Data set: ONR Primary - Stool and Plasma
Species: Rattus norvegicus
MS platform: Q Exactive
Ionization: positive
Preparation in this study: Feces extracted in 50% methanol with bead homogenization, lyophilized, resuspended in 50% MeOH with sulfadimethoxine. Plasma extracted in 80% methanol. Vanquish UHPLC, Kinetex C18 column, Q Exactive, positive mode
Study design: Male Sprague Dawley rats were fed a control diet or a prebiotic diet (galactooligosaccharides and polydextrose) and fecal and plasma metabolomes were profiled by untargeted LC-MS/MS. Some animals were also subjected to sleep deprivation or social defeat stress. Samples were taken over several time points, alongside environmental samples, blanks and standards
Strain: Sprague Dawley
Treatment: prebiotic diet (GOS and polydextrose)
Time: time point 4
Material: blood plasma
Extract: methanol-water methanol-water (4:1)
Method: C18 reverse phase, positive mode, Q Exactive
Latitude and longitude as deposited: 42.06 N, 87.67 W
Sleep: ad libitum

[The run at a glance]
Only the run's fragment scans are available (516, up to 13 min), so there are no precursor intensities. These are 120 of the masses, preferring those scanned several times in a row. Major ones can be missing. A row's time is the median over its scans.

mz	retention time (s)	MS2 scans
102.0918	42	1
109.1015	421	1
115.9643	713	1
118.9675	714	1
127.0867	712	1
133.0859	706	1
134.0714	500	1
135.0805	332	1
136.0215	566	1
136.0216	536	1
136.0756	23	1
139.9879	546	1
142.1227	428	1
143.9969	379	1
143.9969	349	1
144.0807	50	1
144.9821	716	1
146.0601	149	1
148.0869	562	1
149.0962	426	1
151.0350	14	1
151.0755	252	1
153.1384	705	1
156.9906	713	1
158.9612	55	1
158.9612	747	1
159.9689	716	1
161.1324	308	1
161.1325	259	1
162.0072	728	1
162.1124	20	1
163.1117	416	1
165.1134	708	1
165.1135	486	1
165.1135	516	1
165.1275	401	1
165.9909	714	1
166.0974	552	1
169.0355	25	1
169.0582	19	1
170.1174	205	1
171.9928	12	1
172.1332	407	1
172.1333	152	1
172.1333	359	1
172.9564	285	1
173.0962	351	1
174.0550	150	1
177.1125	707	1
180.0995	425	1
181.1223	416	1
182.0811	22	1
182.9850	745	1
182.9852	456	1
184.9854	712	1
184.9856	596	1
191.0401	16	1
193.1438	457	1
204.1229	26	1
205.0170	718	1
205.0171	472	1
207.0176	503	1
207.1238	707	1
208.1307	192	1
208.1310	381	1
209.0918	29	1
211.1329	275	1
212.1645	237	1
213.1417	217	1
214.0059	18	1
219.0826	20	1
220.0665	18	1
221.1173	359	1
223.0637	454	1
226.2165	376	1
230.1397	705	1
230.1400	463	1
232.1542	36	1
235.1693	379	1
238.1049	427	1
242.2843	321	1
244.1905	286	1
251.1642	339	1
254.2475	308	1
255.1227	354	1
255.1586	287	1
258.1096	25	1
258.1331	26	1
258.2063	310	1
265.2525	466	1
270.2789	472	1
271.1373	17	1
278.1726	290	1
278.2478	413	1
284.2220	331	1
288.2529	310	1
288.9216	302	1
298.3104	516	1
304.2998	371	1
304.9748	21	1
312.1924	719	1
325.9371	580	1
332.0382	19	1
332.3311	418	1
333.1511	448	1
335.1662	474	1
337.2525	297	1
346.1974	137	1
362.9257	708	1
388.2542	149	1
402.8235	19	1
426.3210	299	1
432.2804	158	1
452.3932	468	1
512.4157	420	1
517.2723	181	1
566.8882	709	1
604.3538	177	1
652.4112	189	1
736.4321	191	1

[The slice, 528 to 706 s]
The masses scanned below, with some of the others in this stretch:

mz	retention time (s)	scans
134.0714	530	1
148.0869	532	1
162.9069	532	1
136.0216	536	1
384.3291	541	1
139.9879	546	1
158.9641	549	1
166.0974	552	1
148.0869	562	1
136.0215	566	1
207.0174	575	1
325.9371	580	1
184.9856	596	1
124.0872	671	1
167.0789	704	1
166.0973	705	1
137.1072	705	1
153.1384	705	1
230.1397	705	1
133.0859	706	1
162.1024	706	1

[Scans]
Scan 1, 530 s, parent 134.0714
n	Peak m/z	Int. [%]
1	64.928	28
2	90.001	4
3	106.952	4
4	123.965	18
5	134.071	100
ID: Ion formula C7H8N3+; adduct and structure open. A better scan would help confirm this.

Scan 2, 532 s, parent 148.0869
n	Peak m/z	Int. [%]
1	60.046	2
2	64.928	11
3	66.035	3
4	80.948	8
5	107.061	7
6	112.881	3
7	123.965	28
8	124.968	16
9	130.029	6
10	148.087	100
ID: Tentative composition C8H10N3+.

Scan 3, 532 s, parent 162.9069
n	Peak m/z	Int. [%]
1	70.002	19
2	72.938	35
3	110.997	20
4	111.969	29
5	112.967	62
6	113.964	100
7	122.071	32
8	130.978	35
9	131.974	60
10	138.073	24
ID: Reads as inorganic or metal-containing ion. (p = 0.80)

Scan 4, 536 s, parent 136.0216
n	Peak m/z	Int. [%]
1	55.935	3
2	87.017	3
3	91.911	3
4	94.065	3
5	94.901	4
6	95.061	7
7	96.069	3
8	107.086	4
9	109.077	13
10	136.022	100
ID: Tentative composition C7H6NS+.

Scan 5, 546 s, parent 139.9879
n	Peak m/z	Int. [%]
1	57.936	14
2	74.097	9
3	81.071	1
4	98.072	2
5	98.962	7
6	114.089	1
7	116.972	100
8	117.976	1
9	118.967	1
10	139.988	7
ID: Likely nickel adduct ion: NiC4H6N2+. (p = 0.60)

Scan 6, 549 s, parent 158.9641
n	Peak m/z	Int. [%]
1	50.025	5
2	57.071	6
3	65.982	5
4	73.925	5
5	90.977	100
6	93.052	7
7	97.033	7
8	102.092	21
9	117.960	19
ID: Reads as salt cluster ion. (p = 0.80)

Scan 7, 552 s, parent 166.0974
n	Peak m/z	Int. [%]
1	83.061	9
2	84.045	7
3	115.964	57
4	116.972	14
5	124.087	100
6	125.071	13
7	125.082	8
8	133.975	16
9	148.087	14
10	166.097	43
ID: Ion C8H12N3O+, likely [M+H]+ of C8H11N3O; structure open. A better scan would help confirm this. (p = 0.88).
Peak formulas, by exact mass: 83.061: C4H7N2+ (C4H5NO lost); 84.045: C4H6NO+ (C4H6N2 lost); 124.087: C6H10N3+ (C2H2O lost); 125.071: C6H9N2O+ (C2H3N lost); 148.087: C8H10N3+ (H2O lost); 166.097: C8H12N3O+ (precursor)

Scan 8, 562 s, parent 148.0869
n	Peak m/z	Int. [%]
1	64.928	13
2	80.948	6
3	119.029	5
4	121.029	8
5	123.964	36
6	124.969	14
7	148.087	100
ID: Tentative composition C8H10N3+.

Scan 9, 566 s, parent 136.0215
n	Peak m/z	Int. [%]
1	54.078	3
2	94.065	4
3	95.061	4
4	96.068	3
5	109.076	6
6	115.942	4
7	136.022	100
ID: Tentative composition C7H6NS+. A better scan would help confirm this.

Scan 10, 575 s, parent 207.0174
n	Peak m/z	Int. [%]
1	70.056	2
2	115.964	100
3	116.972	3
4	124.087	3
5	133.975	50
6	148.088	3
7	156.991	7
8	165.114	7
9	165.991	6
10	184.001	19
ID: Reads as inorganic or metal-containing ion. A better scan would help confirm this. (p = 0.78)

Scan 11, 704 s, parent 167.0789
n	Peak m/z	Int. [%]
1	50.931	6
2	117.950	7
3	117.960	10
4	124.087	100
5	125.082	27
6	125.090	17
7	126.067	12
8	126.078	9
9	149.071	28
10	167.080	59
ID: Fragments with one fitting formula: 126.067 C5H8N3O+, 125.082 C5H9N4+.

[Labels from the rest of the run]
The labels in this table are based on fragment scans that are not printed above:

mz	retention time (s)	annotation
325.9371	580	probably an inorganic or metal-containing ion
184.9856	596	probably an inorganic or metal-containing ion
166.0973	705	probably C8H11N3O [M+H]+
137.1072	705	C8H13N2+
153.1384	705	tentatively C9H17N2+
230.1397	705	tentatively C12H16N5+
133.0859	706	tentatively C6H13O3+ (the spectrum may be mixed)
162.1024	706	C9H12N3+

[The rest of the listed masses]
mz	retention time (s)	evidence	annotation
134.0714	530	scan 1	probably C7H8N3+
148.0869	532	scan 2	tentatively C8H10N3+
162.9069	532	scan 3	probably an inorganic or metal-containing ion
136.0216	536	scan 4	tentatively C7H6NS+
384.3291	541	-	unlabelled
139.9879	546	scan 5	probably a nickel adduct ion
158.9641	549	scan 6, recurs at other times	probably a salt cluster ion (perhaps background, or a peak's tail)
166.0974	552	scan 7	probably C8H11N3O [M+H]+
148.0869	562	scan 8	tentatively C8H10N3+
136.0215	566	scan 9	tentatively C7H6NS+
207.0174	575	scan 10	probably an inorganic or metal-containing ion
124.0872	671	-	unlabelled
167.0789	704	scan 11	unlabelled